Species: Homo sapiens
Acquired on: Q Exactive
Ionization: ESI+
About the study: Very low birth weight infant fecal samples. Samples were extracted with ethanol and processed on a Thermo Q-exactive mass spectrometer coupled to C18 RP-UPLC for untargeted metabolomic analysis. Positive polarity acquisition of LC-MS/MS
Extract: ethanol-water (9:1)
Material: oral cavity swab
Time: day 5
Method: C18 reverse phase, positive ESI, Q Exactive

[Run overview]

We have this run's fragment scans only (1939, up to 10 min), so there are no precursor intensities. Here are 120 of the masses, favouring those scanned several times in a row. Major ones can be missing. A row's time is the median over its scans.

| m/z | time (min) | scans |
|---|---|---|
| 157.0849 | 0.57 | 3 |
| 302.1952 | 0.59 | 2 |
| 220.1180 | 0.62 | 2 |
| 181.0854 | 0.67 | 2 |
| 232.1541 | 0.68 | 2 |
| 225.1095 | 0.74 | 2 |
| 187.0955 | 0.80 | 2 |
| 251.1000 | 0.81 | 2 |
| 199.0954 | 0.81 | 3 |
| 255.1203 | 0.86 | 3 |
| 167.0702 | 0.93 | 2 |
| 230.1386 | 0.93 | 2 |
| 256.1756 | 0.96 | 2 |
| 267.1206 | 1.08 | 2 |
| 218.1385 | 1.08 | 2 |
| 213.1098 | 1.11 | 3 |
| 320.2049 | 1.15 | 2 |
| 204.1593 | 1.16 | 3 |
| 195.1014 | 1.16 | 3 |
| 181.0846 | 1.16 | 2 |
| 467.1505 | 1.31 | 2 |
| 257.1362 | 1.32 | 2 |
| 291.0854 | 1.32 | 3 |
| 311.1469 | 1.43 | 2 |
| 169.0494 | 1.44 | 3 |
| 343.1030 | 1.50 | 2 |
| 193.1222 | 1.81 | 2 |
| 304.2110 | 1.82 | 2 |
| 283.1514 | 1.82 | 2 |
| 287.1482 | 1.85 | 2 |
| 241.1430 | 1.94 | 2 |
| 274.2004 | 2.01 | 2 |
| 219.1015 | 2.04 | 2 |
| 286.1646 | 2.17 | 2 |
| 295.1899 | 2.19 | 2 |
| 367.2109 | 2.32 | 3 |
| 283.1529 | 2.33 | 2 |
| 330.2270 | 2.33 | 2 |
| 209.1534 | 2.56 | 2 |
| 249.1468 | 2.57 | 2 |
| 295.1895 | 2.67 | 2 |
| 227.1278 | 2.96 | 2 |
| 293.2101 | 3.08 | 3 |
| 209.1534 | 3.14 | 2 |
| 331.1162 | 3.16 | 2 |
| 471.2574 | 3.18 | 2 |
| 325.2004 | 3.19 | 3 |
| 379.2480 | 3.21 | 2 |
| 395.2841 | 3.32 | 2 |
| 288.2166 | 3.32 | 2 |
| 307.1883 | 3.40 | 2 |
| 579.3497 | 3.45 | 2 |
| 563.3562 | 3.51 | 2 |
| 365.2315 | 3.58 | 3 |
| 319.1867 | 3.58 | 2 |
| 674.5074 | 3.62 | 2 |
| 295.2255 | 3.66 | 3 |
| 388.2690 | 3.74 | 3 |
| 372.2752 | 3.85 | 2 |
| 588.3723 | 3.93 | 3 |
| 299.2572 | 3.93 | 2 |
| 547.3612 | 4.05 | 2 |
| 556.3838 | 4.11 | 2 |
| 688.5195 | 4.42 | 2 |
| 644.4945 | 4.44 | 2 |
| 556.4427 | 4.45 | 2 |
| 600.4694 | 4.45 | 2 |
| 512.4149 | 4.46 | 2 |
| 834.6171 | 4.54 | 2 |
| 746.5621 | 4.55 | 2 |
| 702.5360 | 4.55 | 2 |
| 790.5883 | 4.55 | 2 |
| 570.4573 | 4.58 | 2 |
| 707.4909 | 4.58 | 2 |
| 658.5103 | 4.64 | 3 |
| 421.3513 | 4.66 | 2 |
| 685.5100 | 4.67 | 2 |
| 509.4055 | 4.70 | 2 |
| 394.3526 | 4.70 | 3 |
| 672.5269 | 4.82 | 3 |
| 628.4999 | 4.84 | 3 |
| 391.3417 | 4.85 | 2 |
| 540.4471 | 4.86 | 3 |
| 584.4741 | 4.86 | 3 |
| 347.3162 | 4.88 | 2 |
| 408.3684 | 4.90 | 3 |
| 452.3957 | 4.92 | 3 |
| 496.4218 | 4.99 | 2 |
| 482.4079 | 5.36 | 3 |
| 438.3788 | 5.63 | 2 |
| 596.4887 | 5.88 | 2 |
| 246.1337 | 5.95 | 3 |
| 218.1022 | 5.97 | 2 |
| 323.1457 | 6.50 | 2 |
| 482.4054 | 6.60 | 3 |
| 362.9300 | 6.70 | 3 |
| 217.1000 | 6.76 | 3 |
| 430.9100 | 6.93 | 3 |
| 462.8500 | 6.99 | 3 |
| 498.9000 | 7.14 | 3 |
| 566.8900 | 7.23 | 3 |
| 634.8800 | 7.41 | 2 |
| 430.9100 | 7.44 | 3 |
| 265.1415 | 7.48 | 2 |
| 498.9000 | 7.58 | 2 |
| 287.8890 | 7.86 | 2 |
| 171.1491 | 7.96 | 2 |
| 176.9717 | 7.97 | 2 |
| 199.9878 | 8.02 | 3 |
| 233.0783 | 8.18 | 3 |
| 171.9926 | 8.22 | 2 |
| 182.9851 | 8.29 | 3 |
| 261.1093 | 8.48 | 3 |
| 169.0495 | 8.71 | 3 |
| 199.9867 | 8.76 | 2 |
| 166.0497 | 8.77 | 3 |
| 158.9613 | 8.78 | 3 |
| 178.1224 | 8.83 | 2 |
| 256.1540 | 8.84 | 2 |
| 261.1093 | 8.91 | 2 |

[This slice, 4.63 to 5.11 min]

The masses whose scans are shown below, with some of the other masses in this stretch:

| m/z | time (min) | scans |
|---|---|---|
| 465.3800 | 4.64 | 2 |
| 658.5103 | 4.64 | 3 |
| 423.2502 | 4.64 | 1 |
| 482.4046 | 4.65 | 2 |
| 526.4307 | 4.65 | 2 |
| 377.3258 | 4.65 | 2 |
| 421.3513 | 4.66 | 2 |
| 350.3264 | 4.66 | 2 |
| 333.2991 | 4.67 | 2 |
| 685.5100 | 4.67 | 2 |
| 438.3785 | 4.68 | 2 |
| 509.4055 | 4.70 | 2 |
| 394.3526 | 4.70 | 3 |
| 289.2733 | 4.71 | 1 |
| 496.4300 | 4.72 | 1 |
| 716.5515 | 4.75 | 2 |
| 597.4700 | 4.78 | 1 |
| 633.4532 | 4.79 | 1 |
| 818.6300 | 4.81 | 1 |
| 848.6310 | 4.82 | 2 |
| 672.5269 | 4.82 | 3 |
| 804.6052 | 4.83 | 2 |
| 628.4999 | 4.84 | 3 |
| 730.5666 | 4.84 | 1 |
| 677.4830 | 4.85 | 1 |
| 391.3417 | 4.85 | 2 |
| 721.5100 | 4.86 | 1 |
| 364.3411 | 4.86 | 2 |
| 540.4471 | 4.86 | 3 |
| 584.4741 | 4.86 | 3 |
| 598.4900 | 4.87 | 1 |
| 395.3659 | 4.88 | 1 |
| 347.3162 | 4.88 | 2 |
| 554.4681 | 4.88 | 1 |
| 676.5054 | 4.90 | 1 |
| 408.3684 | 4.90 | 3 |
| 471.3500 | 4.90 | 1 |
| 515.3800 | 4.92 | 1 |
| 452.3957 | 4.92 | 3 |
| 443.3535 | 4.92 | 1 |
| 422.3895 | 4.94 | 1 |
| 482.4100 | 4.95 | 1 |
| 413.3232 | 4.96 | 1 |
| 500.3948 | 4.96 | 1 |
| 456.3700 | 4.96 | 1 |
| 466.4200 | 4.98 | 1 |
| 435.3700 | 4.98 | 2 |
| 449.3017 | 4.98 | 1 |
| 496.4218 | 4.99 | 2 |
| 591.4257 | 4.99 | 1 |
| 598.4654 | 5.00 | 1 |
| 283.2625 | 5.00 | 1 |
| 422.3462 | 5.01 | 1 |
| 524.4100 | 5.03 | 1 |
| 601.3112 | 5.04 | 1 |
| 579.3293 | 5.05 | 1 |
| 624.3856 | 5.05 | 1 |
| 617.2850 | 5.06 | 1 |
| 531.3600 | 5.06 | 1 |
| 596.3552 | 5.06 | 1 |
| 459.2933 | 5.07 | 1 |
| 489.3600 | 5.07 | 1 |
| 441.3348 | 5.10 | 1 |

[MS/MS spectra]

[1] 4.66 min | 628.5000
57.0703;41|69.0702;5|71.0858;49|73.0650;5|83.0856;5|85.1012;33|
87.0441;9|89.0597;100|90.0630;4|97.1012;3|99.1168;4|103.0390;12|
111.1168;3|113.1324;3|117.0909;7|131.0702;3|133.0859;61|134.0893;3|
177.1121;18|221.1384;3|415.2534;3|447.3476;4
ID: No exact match. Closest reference: Polidocanol, CCCCCCCCCCCCOCCOCCOCCOCCOCCOCCOCCOCCOCCO ([M+NH4]+ 600.4681), shifted by +28.0313 (+C2H4). 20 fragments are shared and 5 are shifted. That gives C32H66O10 ([M+NH4]+). Probably C2H4 more (chain two carbons longer, or two methyls); the site is not known. The formula is firmer than the structure.
Fragment ions:
- 415.2534: C18H39O10+
- 221.1384: C10H21O5+
- 177.1121: C8H17O4+
- 133.0859: C6H13O3+
- 131.0702: C6H11O3+
- 117.0909: C6H13O2+
- 113.1324: C8H17+
- 111.1168: C8H15+
- 99.1168: C7H15+
- 97.1012: C7H13+
- 89.0597: C4H9O2+
- 87.0441: C4H7O2+
- 85.1012: C6H13+
- 83.0856: C6H11+
- 73.0650: C4H9O+
- 71.0858: C5H11+
- 69.0702: C5H9+
- 57.0703: C4H9+

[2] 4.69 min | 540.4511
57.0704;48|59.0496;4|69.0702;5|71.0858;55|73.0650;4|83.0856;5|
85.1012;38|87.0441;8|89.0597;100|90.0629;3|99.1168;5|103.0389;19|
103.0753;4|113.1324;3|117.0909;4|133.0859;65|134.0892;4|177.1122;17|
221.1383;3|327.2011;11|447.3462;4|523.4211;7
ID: C28H62NO8+; most likely C28H58O8 as [M+NH4]+. No structure assigned. Estimated probability 0.99. Likely class: Organooxygen compounds.
Candidates for C28H58O8 [M+NH4]+, with the chance of each:
- 0.48 CCCCCCCCCCCCCCOCCOCCOCCOCCOCCOCCOCCO
- 0.52 something else
Fragment ions:
- 523.4211: C28H59O8+
- 327.2011: C14H31O8+
- 117.0909: C6H13O2+
- 103.0389: C4H7O3+
- 99.1168: C7H15+
- 87.0441: C4H7O2+
- 85.1012: C6H13+
- 83.0856: C6H11+
- 73.0650: C4H9O+
- 71.0858: C5H11+
- 69.0702: C5H9+
- 59.0496: C3H7O+
- 57.0704: C4H9+

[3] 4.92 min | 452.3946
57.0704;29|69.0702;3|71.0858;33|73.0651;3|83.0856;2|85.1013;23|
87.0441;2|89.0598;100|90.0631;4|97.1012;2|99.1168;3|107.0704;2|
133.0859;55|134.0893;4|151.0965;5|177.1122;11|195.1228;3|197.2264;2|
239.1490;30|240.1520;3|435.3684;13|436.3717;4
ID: [M+NH4]+ of C24H50O6; a weak lead is CCCCCCCCCCCCCCOCCOCCOCCOCCOCCO or something close to it. Estimated probability 0.55. Likely class: Organooxygen compounds.
Fragment ions:
- 435.3684: C24H51O6+
- 239.1490: C10H23O6+
- 151.0965: C6H15O4+
- 85.1013: C6H13+
- 71.0858: C5H11+
- 57.0704: C4H9+

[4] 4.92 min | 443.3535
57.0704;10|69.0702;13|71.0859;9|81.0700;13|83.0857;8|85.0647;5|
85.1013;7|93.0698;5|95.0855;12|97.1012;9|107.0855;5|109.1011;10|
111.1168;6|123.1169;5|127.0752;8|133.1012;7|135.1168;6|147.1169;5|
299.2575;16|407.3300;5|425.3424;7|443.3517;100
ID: Composition C29H47O3+; not identified further. Estimated probability 0.95. Likely class: Steroids and steroid derivatives. This scan alone may not settle the call.
Fragment ions:
- 443.3517: precursor
- 425.3424: C29H45O2+
- 407.3300: C29H43O+
- 299.2575: C18H35O3+
- 147.1169: C11H15+
- 135.1168: C10H15+
- 133.1012: C10H13+
- 127.0752: C7H11O2+
- 123.1169: C9H15+
- 111.1168: C8H15+
- 109.1011: C8H13+
- 107.0855: C8H11+
- 97.1012: C7H13+
- 95.0855: C7H11+
- 93.0698: C7H9+
- 85.1013: C6H13+
- 85.0647: C5H9O+
- 83.0857: C6H11+
- 81.0700: C6H9+
- 71.0859: C5H11+
- 69.0702: C5H9+
- 57.0704: C4H9+

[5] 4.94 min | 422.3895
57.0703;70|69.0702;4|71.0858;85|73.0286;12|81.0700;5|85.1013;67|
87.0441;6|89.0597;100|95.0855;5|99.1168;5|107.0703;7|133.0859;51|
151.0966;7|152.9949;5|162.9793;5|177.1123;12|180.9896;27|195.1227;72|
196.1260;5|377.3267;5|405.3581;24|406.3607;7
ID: Low-mass fragments fit 107.0703 C4H11O3+, 99.1168 C7H15+, 95.0855 C7H11+, 89.0597 C4H9O2+, 87.0441 C4H7O2+, 85.1013 C6H13+, 73.0286 C3H5O2+, 71.0858 C5H11+, 57.0703 C4H9+.

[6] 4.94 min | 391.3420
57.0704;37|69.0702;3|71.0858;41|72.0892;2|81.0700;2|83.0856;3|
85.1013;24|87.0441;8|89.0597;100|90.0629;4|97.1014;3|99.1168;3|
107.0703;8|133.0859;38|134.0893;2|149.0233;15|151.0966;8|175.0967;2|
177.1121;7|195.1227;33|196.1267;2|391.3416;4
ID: Composition C22H47O5+; not identified further. Estimated probability 1.00. Likely class: Organooxygen compounds.
Fragment ions:
- 391.3416: precursor
- 195.1227: C8H19O5+
- 151.0966: C6H15O4+
- 107.0703: C4H11O3+
- 87.0441: C4H7O2+
- 85.1013: C6H13+
- 71.0858: C5H11+
- 57.0704: C4H9+

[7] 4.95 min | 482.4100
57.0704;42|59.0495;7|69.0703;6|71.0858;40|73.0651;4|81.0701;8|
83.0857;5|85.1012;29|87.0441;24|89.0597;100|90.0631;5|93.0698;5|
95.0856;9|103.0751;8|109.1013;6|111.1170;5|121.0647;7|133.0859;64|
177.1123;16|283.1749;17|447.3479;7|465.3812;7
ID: Low-mass fragments fit 109.1013 C8H13+, 95.0856 C7H11+, 89.0597 C4H9O2+, 87.0441 C4H7O2+, 85.1012 C6H13+, 81.0701 C6H9+, 71.0858 C5H11+, 69.0703 C5H9+, 59.0495 C3H7O+, 57.0704 C4H9+.

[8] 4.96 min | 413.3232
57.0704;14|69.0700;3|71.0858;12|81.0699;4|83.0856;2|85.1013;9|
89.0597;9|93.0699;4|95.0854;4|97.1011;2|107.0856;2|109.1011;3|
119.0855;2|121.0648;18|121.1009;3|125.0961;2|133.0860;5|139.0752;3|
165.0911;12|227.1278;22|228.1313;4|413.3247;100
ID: Low-mass fragments fit 119.0855 C9H11+, 109.1011 C8H13+, 107.0856 C8H11+, 97.1011 C7H13+, 95.0854 C7H11+, 93.0699 C7H9+, 89.0597 C4H9O2+, 85.1013 C6H13+, 83.0856 C6H11+, 81.0699 C6H9+, 71.0858 C5H11+, 69.0700 C5H9+, 57.0704 C4H9+. Ranked ion formulas (unconfirmed): C24H45O5+, score 0.44.

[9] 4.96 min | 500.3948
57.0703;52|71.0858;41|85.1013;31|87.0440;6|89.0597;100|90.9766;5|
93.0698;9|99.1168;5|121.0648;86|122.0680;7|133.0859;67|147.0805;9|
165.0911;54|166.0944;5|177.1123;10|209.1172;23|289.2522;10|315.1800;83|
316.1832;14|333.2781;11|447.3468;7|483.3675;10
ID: [M+NH4]+ of C28H50O6; a weak lead is CCCCCCCCCCCCc1ccc(OCCOCCOCCOCCOCCO)cc1 or something close to it. Estimated probability 0.51. Likely class: Benzene and substituted derivatives.
Candidates for C28H50O6 [M+NH4]+, with the chance of each:
- 0.17 CCCCCCCCCCCCc1ccc(OCCOCCOCCOCCOCCO)cc1
- 0.05 CCCCCCCCCC(C)(C)c1ccc(OCCOCCOCCOCCOCCO)cc1 (in silico)
- 0.78 something else
Fragment ions:
- 483.3675: C28H51O6+
- 447.3468: C28H47O4+
- 315.1800: C16H27O6+
- 209.1172: C12H17O3+
- 165.0911: C10H13O2+
- 147.0805: C10H11O+
- 121.0648: C8H9O+
- 99.1168: C7H15+
- 93.0698: C7H9+
- 87.0440: C4H7O2+
- 85.1013: C6H13+
- 71.0858: C5H11+
- 57.0703: C4H9+

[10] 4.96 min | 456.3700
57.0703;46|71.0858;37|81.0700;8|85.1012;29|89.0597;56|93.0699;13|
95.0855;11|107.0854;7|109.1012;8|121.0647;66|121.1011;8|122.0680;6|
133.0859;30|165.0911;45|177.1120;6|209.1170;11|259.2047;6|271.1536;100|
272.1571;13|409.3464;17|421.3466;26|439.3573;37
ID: Low-mass fragments fit 109.1012 C8H13+, 107.0854 C8H11+, 95.0855 C7H11+, 93.0699 C7H9+, 89.0597 C4H9O2+, 85.1012 C6H13+, 81.0700 C6H9+, 71.0858 C5H11+, 57.0703 C4H9+.

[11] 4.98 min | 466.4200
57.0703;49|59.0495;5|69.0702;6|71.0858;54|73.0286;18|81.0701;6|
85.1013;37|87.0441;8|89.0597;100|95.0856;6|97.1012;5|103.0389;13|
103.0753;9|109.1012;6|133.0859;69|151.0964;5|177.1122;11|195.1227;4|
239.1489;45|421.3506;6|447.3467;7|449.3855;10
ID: Low-mass fragments fit 109.1012 C8H13+, 103.0389 C4H7O3+, 95.0856 C7H11+, 89.0597 C4H9O2+, 87.0441 C4H7O2+, 85.1013 C6H13+, 81.0701 C6H9+, 73.0286 C3H5O2+, 71.0858 C5H11+, 69.0702 C5H9+, 57.0703 C4H9+.

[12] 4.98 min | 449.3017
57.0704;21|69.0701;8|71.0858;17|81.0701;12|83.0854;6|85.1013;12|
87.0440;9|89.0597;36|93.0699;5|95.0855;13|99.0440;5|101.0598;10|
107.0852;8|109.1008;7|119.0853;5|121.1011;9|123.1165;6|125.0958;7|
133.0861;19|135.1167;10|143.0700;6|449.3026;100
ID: C28H42NaO3+; most likely C28H42O3 as [M+Na]+. No structure assigned. This scan alone may not settle the call. Estimated probability 0.71.
Fragment ions:
- 449.3026: precursor
- 143.0700: C7H11O3+
- 135.1167: C10H15+
- 123.1165: C9H15+
- 119.0853: C9H11+
- 109.1008: C8H13+
- 107.0852: C8H11+
- 101.0598: C5H9O2+
- 99.0440: C5H7O2+
- 95.0855: C7H11+
- 93.0699: C7H9+
- 87.0440: C4H7O2+
- 85.1013: C6H13+
- 83.0854: C6H11+
- 81.0701: C6H9+
- 71.0858: C5H11+
- 69.0701: C5H9+
- 57.0704: C4H9+

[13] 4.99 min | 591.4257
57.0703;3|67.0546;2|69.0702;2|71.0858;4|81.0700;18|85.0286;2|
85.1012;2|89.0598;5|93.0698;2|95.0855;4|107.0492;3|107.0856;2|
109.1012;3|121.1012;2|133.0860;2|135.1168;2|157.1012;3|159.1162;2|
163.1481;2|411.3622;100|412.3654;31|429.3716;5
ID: [M+H]+ of C35H58O7; a weak lead is CCC(CCC(C)C1CCC2C3C(=O)C=C4CC(OC5OC(CO)C(O)C(O)C5O)CCC4(C)C3CCC12C)C(C)C or something close to it. Estimated probability 0.67. Likely class: Steroids and steroid derivatives.
Fragment ions:
- 429.3716: C29H49O2+
- 411.3622: C29H47O+
- 95.0855: C7H11+
- 81.0700: C6H9+
- 71.0858: C5H11+

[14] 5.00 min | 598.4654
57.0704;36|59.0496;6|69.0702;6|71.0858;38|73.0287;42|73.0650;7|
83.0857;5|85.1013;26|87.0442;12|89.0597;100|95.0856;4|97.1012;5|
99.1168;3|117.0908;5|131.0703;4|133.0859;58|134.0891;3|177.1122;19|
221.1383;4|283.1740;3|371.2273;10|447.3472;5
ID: Low-mass fragments fit 89.0597 C4H9O2+, 87.0442 C4H7O2+, 85.1013 C6H13+, 73.0650 C4H9O+, 73.0287 C3H5O2+, 71.0858 C5H11+, 69.0702 C5H9+, 59.0496 C3H7O+, 57.0704 C4H9+. Ranked ion formulas (unconfirmed): C34H64NO7+, score 0.43.

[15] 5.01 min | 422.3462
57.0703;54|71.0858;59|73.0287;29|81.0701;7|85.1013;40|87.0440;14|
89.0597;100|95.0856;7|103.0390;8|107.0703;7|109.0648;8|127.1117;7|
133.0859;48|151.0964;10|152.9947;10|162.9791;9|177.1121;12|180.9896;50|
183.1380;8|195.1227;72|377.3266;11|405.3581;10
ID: C22H48NO6+; most likely C22H44O6 as [M+NH4]+. No structure assigned. This scan alone may not settle the call. Estimated probability 0.79.
Fragment ions:
- 377.3266: C21H45O5+
- 195.1227: C8H19O5+
- 183.1380: C11H19O2+
- 151.0964: C6H15O4+
- 127.1117: C8H15O+
- 109.0648: C7H9O+
- 107.0703: C4H11O3+
- 103.0390: C4H7O3+
- 95.0856: C7H11+
- 87.0440: C4H7O2+
- 85.1013: C6H13+
- 81.0701: C6H9+
- 73.0287: C3H5O2+
- 71.0858: C5H11+
- 57.0703: C4H9+

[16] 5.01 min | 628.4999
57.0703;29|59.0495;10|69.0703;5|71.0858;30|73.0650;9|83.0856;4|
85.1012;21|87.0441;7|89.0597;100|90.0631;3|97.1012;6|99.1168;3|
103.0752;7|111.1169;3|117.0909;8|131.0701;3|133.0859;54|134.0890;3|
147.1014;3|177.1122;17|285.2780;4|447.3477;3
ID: Level 3: related to the [M+NH4]+ ion of Polidocanol, CCCCCCCCCCCCOCCOCCOCCOCCOCCOCCOCCOCCOCCO, with +C2H4 (+28.0313 Da). 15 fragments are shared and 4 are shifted. That gives C32H66O10 ([M+NH4]+). Likely change: C2H4 more (chain two carbons longer, or two methyls). Treat the relationship as a lead only.
Fragment ions:
- 285.2780: C18H37O2+
- 177.1122: C8H17O4+
- 133.0859: C6H13O3+
- 131.0701: C6H11O3+
- 117.0909: C6H13O2+
- 111.1169: C8H15+
- 99.1168: C7H15+
- 97.1012: C7H13+
- 89.0597: C4H9O2+
- 87.0441: C4H7O2+
- 85.1012: C6H13+
- 83.0856: C6H11+
- 73.0650: C4H9O+
- 71.0858: C5H11+
- 69.0703: C5H9+
- 57.0703: C4H9+

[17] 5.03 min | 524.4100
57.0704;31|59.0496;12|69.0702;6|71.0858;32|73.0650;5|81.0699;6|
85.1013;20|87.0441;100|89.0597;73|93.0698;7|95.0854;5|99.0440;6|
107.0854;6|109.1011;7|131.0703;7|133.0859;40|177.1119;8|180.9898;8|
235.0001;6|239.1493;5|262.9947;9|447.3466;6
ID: Low-mass fragments fit 109.1011 C8H13+, 107.0854 C8H11+, 95.0854 C7H11+, 93.0698 C7H9+, 89.0597 C4H9O2+, 87.0441 C4H7O2+, 85.1013 C6H13+, 81.0699 C6H9+, 73.0650 C4H9O+, 71.0858 C5H11+, 69.0702 C5H9+, 59.0496 C3H7O+, 57.0704 C4H9+.

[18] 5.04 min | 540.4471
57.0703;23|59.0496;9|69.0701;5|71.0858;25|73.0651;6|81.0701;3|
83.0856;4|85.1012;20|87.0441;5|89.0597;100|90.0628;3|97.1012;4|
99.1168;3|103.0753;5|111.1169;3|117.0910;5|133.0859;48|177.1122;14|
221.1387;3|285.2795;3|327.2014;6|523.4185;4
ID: C28H62NO8+; most likely C28H58O8 as [M+NH4]+. No structure assigned. Estimated probability 0.98. Likely class: Organooxygen compounds.
Candidates for C28H58O8 [M+NH4]+, with the chance of each:
- 0.48 CCCCCCCCCCCCCCOCCOCCOCCOCCOCCOCCOCCO
- 0.52 something else
Fragment ions:
- 327.2014: C14H31O8+
- 117.0910: C6H13O2+
- 103.0753: C5H11O2+
- 97.1012: C7H13+
- 87.0441: C4H7O2+
- 85.1012: C6H13+
- 83.0856: C6H11+
- 73.0651: C4H9O+
- 71.0858: C5H11+
- 69.0701: C5H9+
- 59.0496: C3H7O+
- 57.0703: C4H9+

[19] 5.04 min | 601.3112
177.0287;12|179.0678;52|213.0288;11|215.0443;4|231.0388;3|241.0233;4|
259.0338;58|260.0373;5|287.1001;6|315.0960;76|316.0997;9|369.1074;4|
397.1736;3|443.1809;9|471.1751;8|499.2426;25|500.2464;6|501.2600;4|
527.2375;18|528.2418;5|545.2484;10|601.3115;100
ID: C28H51NaO10P+; most likely C28H51O10P as [M+Na]+. No structure assigned. Estimated probability 0.84.
Fragment ions:
- 601.3115: precursor
- 545.2484: C24H43NaO10P+
- 527.2375: C24H41NaO9P+
- 471.1751: C20H33NaO9P+
- 443.1809: C19H33NaO8P+
- 397.1736: C18H31NaO6P+
- 369.1074: C15H23NaO7P+
- 315.0960: C12H21NaO6P+
- 259.0338: C8H13NaO6P+
- 241.0233: C8H11NaO5P+
- 231.0388: C7H13NaO5P+
- 215.0443: C7H13NaO4P+
- 213.0288: C7H11NaO4P+
- 179.0678: C8H12NaO3+
- 177.0287: C4H11NaO4P+

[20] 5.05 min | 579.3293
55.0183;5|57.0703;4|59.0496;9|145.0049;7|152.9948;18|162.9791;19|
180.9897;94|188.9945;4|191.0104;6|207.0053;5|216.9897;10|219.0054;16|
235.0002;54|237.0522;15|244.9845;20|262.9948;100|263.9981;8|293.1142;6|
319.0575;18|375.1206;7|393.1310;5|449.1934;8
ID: Elutes with scan 19, and together they fit one molecule, C28H51O10P, as [M+Na]+ there and [M+H]+ here. The ion is then C28H52O10P+.
Candidates for C28H51O10P [M+H]+, with the chance of each:
- 0.18 CCCCOC(=O)CC(C(=O)OCCCC)P(=O)(OCCCC)C(CC(=O)OCCCC)C(=O)OCCCC (in silico)
- 0.82 something else
Fragment ions:
- 449.1934: C20H34O9P+
- 393.1310: C16H26O9P+
- 293.1142: C12H22O6P+
- 262.9948: C8H8O8P+
- 244.9845: C8H6O7P+
- 237.0522: C8H14O6P+
- 235.0002: C7H8O7P+
- 219.0054: C7H8O6P+
- 216.9897: C7H6O6P+
- 207.0053: C6H8O6P+
- 191.0104: C6H8O5P+
- 188.9945: C6H6O5P+
- 180.9897: C4H6O6P+
- 162.9791: C4H4O5P+
- 152.9948: C3H6O5P+
- 145.0049: C5H6O3P+
- 59.0496: C3H7O+
- 57.0703: C4H9+
- 55.0183: C3H3O+

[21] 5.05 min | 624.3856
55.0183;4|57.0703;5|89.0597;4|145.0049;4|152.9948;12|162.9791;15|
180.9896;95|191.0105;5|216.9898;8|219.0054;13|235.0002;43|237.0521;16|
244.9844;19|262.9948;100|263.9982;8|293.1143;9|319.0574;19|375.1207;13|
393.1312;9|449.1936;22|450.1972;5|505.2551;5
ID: Tentative composition C30H59NO10P+. Estimated probability 0.67.
Fragment ions:
- 319.0574: C12H16O8P+
- 293.1143: C12H22O6P+
- 262.9948: C8H8O8P+
- 244.9844: C8H6O7P+
- 237.0521: C8H14O6P+
- 235.0002: C7H8O7P+
- 219.0054: C7H8O6P+
- 216.9898: C7H6O6P+
- 191.0105: C6H8O5P+
- 180.9896: C4H6O6P+
- 162.9791: C4H4O5P+
- 152.9948: C3H6O5P+
- 145.0049: C5H6O3P+
- 89.0597: C4H9O2+
- 57.0703: C4H9+
- 55.0183: C3H3O+

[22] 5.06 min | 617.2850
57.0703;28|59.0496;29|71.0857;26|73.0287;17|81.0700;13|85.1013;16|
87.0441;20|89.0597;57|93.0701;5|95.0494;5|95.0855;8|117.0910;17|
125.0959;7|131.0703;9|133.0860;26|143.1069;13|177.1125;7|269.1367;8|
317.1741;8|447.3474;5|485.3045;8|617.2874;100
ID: Elutes with scan 19, and together they fit one molecule, C28H51O10P, as [M+Na]+ there and [M+K]+ here. That would make the ion C28H51KO10P+.
Fragment ions:
- 617.2874: precursor
- 485.3045: C26H46O6P+
- 269.1367: C14H21O5+
- 177.1125: C8H17O4+
- 143.1069: C8H15O2+
- 133.0860: C6H13O3+
- 131.0703: C6H11O3+
- 117.0910: C6H13O2+
- 95.0855: C7H11+
- 95.0494: C6H7O+
- 93.0701: C7H9+
- 89.0597: C4H9O2+
- 87.0441: C4H7O2+
- 85.1013: C6H13+
- 81.0700: C6H9+
- 73.0287: C3H5O2+
- 71.0857: C5H11+
- 59.0496: C3H7O+
- 57.0703: C4H9+

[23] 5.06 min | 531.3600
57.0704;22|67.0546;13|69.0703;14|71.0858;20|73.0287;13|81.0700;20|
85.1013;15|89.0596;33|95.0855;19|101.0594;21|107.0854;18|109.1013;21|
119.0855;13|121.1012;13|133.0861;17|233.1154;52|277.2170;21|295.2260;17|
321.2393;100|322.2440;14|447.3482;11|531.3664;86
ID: Low-mass fragments fit 133.0861 C6H13O3+, 119.0855 C9H11+, 109.1013 C8H13+, 107.0854 C8H11+, 95.0855 C7H11+, 89.0596 C4H9O2+, 85.1013 C6H13+, 81.0700 C6H9+, 73.0287 C3H5O2+, 71.0858 C5H11+, 69.0703 C5H9+, 67.0546 C5H7+, 57.0704 C4H9+.

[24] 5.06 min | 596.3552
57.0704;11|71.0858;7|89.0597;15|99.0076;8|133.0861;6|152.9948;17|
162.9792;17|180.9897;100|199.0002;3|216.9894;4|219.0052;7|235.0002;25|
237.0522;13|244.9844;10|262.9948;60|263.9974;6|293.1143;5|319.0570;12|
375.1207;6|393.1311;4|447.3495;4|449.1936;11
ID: Appears at about the same time as scan 19, and the two masses fit one molecule, C28H51O10P, as [M+Na]+ there and [M+NH4]+ here. So this ion is probably C28H55NO10P+.
Candidates for C28H51O10P [M+NH4]+, with the chance of each:
- 0.16 CCCCOC(=O)CC(C(=O)OCCCC)P(=O)(OCCCC)C(CC(=O)OCCCC)C(=O)OCCCC (in silico)
- 0.84 something else
Fragment ions:
- 319.0570: C12H16O8P+
- 293.1143: C12H22O6P+
- 262.9948: C8H8O8P+
- 244.9844: C8H6O7P+
- 237.0522: C8H14O6P+
- 235.0002: C7H8O7P+
- 219.0052: C7H8O6P+
- 180.9897: C4H6O6P+
- 162.9792: C4H4O5P+
- 152.9948: C3H6O5P+
- 133.0861: C6H13O3+
- 99.0076: C4H3O3+
- 89.0597: C4H9O2+
- 71.0858: C5H11+
- 57.0704: C4H9+

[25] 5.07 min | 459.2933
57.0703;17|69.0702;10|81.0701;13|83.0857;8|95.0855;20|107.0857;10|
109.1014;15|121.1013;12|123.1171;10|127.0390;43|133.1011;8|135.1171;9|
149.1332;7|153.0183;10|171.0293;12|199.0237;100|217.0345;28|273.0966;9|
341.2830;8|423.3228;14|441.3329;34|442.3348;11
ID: C24H43O8+; most likely C24H42O8 as [M+H]+. No structure assigned. Estimated probability 0.90. Likely class: Carboxylic acids and derivatives.
Candidates for C24H42O8 [M+H]+, with the chance of each:
- 0.05 tetrabutyl butane-1,2,3,4-tetracarboxylate, CCCCOC(=O)CC(C(=O)OCCCC)C(CC(=O)OCCCC)C(=O)OCCCC
- 0.05 tetrakis(2-methylpropyl) butane-1,2,3,4-tetracarboxylate, CC(C)COC(=O)CC(C(=O)OCC(C)C)C(CC(=O)OCC(C)C)C(=O)OCC(C)C
- 0.90 something else
Fragment ions:
- 273.0966: C12H17O7+
- 217.0345: C8H9O7+
- 199.0237: C8H7O6+
- 171.0293: C7H7O5+
- 153.0183: C7H5O4+
- 149.1332: C11H17+
- 135.1171: C10H15+
- 133.1011: C10H13+
- 127.0390: C6H7O3+
- 123.1171: C9H15+
- 109.1014: C8H13+
- 107.0857: C8H11+
- 95.0855: C7H11+
- 83.0857: C6H11+
- 81.0701: C6H9+
- 69.0702: C5H9+
- 57.0703: C4H9+

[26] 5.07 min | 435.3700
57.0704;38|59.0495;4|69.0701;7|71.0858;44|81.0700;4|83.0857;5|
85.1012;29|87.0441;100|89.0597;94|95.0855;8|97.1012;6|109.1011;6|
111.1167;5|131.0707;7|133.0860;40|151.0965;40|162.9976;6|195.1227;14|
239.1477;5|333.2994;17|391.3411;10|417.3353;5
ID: Appears at about the same time as scan 3, and together they fit one molecule, C24H50O6, as [M+NH4]+ there and [M+H]+ here. That would make the ion C24H51O6+.
Candidates for C24H50O6 [M+H]+, with the chance of each:
- 0.43 CCCCCCCCCCCCCCOCCOCCOCCOCCOCCO
- 0.57 something else
Fragment ions:
- 391.3411: C22H47O5+
- 333.2994: C19H41O4+
- 239.1477: C10H23O6+
- 195.1227: C8H19O5+
- 151.0965: C6H15O4+
- 131.0707: C6H11O3+
- 111.1167: C8H15+
- 109.1011: C8H13+
- 97.1012: C7H13+
- 95.0855: C7H11+
- 87.0441: C4H7O2+
- 85.1012: C6H13+
- 83.0857: C6H11+
- 81.0700: C6H9+
- 71.0858: C5H11+
- 69.0701: C5H9+
- 59.0495: C3H7O+
- 57.0704: C4H9+

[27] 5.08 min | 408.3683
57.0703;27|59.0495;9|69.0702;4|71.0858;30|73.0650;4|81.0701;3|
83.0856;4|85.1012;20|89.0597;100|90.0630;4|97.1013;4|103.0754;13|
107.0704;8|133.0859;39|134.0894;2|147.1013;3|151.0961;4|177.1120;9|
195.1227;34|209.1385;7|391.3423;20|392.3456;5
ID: [M+NH4]+ of C22H46O5; a weak lead is 2-[2-[2-(2-tetradecoxyethoxy)ethoxy]ethoxy]ethanol, CCCCCCCCCCCCCCOCCOCCOCCOCCO or something close to it. Estimated probability 0.69. Likely class: Organooxygen compounds.
Fragment ions:
- 391.3423: C22H47O5+
- 209.1385: C9H21O5+
- 195.1227: C8H19O5+
- 151.0961: C6H15O4+
- 107.0704: C4H11O3+
- 103.0754: C5H11O2+
- 85.1012: C6H13+
- 71.0858: C5H11+
- 69.0702: C5H9+
- 59.0495: C3H7O+
- 57.0703: C4H9+

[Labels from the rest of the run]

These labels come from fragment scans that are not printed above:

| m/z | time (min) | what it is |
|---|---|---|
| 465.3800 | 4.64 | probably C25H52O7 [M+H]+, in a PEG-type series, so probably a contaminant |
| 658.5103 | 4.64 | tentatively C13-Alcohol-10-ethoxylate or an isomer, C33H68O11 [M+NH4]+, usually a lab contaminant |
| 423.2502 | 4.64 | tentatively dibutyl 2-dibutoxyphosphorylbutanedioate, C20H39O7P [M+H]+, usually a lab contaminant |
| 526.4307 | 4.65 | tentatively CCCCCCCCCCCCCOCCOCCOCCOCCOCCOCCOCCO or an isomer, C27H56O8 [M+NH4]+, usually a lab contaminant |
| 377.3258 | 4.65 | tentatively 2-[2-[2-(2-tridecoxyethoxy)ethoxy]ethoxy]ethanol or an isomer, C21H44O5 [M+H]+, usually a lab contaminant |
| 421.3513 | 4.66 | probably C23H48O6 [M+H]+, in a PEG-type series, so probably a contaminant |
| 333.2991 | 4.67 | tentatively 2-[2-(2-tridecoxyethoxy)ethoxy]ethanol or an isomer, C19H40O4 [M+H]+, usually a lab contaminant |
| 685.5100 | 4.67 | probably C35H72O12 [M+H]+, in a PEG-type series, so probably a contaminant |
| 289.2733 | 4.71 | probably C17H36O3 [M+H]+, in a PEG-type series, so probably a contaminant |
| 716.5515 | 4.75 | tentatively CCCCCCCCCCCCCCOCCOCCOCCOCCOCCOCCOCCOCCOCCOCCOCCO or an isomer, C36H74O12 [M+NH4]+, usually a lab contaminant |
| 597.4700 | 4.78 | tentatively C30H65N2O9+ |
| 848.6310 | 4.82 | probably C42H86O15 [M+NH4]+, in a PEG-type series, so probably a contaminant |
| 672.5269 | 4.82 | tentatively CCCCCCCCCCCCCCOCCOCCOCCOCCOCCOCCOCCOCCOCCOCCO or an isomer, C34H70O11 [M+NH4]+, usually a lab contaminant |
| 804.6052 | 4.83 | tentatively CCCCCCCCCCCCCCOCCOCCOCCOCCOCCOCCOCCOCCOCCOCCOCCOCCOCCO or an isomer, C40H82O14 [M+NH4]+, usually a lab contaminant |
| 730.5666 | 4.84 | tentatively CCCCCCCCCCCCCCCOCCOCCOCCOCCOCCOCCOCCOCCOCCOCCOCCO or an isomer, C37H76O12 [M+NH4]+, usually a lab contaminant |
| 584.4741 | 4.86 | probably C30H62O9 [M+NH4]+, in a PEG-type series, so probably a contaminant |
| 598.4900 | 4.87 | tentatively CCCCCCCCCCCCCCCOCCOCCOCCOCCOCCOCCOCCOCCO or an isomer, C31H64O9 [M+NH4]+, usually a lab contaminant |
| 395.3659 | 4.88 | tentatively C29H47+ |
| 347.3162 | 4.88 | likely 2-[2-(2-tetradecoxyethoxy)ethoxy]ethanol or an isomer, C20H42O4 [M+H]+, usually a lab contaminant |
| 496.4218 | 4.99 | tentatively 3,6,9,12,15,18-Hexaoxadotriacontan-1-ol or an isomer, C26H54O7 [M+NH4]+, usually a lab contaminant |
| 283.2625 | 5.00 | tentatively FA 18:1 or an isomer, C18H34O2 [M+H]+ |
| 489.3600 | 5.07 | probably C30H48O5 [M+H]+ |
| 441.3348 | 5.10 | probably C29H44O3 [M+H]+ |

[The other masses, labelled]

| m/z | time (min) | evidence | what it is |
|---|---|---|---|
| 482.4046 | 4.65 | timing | probably [M+NH4]+ of the molecule that gives 465.3800 (C25H52O7), in a PEG-type series, so probably a contaminant |
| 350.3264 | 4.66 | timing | probably [M+NH4]+ of the molecule that gives 333.2991 (tentatively 2-[2-(2-tridecoxyethoxy)ethoxy]ethanol or an isomer), usually a lab contaminant |
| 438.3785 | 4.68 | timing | probably [M+NH4]+ of the molecule that gives 421.3513 (C23H48O6), in a PEG-type series, so probably a contaminant |
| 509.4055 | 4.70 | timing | probably [M+H]+ of the molecule that gives 526.4307 (tentatively CCCCCCCCCCCCCOCCOCCOCCOCCOCCOCCOCCO or an isomer), usually a lab contaminant |
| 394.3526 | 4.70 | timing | probably [M+NH4]+ of the molecule that gives 377.3258 (C21H44O5), usually a lab contaminant |
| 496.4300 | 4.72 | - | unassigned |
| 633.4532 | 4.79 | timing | probably [M+Na]+ of the molecule that gives 628.4999 (C32H66O10), in a PEG-type series, so probably a contaminant |
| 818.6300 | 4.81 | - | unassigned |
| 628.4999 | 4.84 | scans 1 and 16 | probably C32H66O10 [M+NH4]+, in a PEG-type series, so probably a contaminant |
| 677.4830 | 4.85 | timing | probably [M+Na]+ of the molecule that gives 672.5269 (C34H70O11), usually a lab contaminant |
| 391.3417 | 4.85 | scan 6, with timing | probably [M+H]+ of the molecule that gives 408.3684 (C22H46O5), usually a lab contaminant |
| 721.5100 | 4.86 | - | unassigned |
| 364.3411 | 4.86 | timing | probably [M+NH4]+ of the molecule that gives 347.3162 (likely 2-[2-(2-tetradecoxyethoxy)ethoxy]ethanol or an isomer), usually a lab contaminant |
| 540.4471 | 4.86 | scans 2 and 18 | probably C28H58O8 [M+NH4]+, in a PEG-type series, so probably a contaminant |
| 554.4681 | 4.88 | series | probably an ethoxylated polymer, in a series with steps of C2H4O |
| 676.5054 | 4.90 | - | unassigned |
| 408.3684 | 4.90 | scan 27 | tentatively 2-[2-[2-(2-tetradecoxyethoxy)ethoxy]ethoxy]ethanol or an isomer, C22H46O5 [M+NH4]+, usually a lab contaminant |
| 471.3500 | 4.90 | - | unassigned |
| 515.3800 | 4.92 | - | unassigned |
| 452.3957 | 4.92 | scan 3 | tentatively CCCCCCCCCCCCCCOCCOCCOCCOCCOCCO or an isomer, C24H50O6 [M+NH4]+, usually a lab contaminant |
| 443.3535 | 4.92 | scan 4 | probably C29H47O3+ |
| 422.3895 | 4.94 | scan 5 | unassigned |
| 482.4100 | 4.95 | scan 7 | unassigned |
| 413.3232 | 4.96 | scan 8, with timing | probably [M+Na]+ of the molecule that gives 408.3684 (C22H46O5), usually a lab contaminant |
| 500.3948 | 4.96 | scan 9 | tentatively CCCCCCCCCCCCc1ccc(OCCOCCOCCOCCOCCO)cc1 or an isomer, C28H50O6 [M+NH4]+, usually a lab contaminant |
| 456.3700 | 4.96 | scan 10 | unassigned |
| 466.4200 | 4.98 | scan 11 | unassigned |
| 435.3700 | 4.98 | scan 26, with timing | probably [M+H]+ of the molecule that gives 452.3957 (tentatively CCCCCCCCCCCCCCOCCOCCOCCOCCOCCO or an isomer), usually a lab contaminant |
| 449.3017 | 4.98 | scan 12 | probably C28H42O3 [M+Na]+ |
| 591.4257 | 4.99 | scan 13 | tentatively CCC(CCC(C)C1CCC2C3C(=O)C=C4CC(OC5OC(CO)C(O)C(O)C5O)CCC4(C)C3CCC12C)C(C)C or an isomer, C35H58O7 [M+H]+ |
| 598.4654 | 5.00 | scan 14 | unassigned |
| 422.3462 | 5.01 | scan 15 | probably C22H44O6 [M+NH4]+ |
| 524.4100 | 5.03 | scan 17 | unassigned |
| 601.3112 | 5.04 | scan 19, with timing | probably [M+Na]+ of the molecule that gives 579.3293 (C28H51O10P) |
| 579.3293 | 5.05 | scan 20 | probably C28H51O10P [M+H]+ |
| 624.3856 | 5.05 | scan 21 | tentatively C30H59NO10P+ |
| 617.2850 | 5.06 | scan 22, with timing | probably [M+K]+ of the molecule that gives 579.3293 (C28H51O10P) |
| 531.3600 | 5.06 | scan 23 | unassigned |
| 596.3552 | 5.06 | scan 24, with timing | probably [M+NH4]+ of the molecule that gives 579.3293 (C28H51O10P) |
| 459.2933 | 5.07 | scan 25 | probably C24H42O8 [M+H]+ |

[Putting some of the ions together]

- At 4.64 min, 2 masses probably come from one molecule, C25H52O7, in a PEG-type series, so probably a contaminant: 465.3800 [M+H]+ and 482.4046 [M+NH4]+.
- At 4.65 min, 2 masses probably come from one molecule, tentatively CCCCCCCCCCCCCOCCOCCOCCOCCOCCOCCOCCO or an isomer (C27H56O8), usually a lab contaminant: 526.4307 [M+NH4]+ and 509.4055 [M+H]+.
- At 4.65 min, 2 masses probably come from one molecule, tentatively 2-[2-[2-(2-tridecoxyethoxy)ethoxy]ethoxy]ethanol or an isomer (C21H44O5), usually a lab contaminant: 377.3258 [M+H]+ and 394.3526 [M+NH4]+.
- At 4.66 min, 2 masses probably come from one molecule, C23H48O6, in a PEG-type series, so probably a contaminant: 421.3513 [M+H]+ and 438.3785 [M+NH4]+.
- At 4.67 min, 2 masses probably come from one molecule, tentatively 2-[2-(2-tridecoxyethoxy)ethoxy]ethanol or an isomer (C19H40O4), usually a lab contaminant: 333.2991 [M+H]+ and 350.3264 [M+NH4]+.
- At 4.82 min, 2 masses probably come from one molecule, tentatively CCCCCCCCCCCCCCOCCOCCOCCOCCOCCOCCOCCOCCOCCOCCO or an isomer (C34H70O11), usually a lab contaminant: 672.5269 [M+NH4]+ and 677.4830 [M+Na]+.
- At 4.84 min, 2 masses probably come from one molecule, C32H66O10, in a PEG-type series, so probably a contaminant: 628.4999 [M+NH4]+ and 633.4532 [M+Na]+.
- At 4.88 min, 2 masses probably come from one molecule, likely 2-[2-(2-tetradecoxyethoxy)ethoxy]ethanol or an isomer (C20H42O4), usually a lab contaminant: 347.3162 [M+H]+ and 364.3411 [M+NH4]+.
- At 4.90 min, 3 masses probably come from one molecule, tentatively 2-[2-[2-(2-tetradecoxyethoxy)ethoxy]ethoxy]ethanol or an isomer (C22H46O5), usually a lab contaminant: 408.3684 [M+NH4]+, 391.3417 [M+H]+ and 413.3232 [M+Na]+.
- At 4.92 min, 2 masses probably come from one molecule, tentatively CCCCCCCCCCCCCCOCCOCCOCCOCCOCCO or an isomer (C24H50O6), usually a lab contaminant: 452.3957 [M+NH4]+ and 435.3700 [M+H]+.
- At 5.05 min, 4 masses probably come from one molecule, C28H51O10P: 579.3293 [M+H]+, 601.3112 [M+Na]+, 596.3552 [M+NH4]+ and 617.2850 [M+K]+.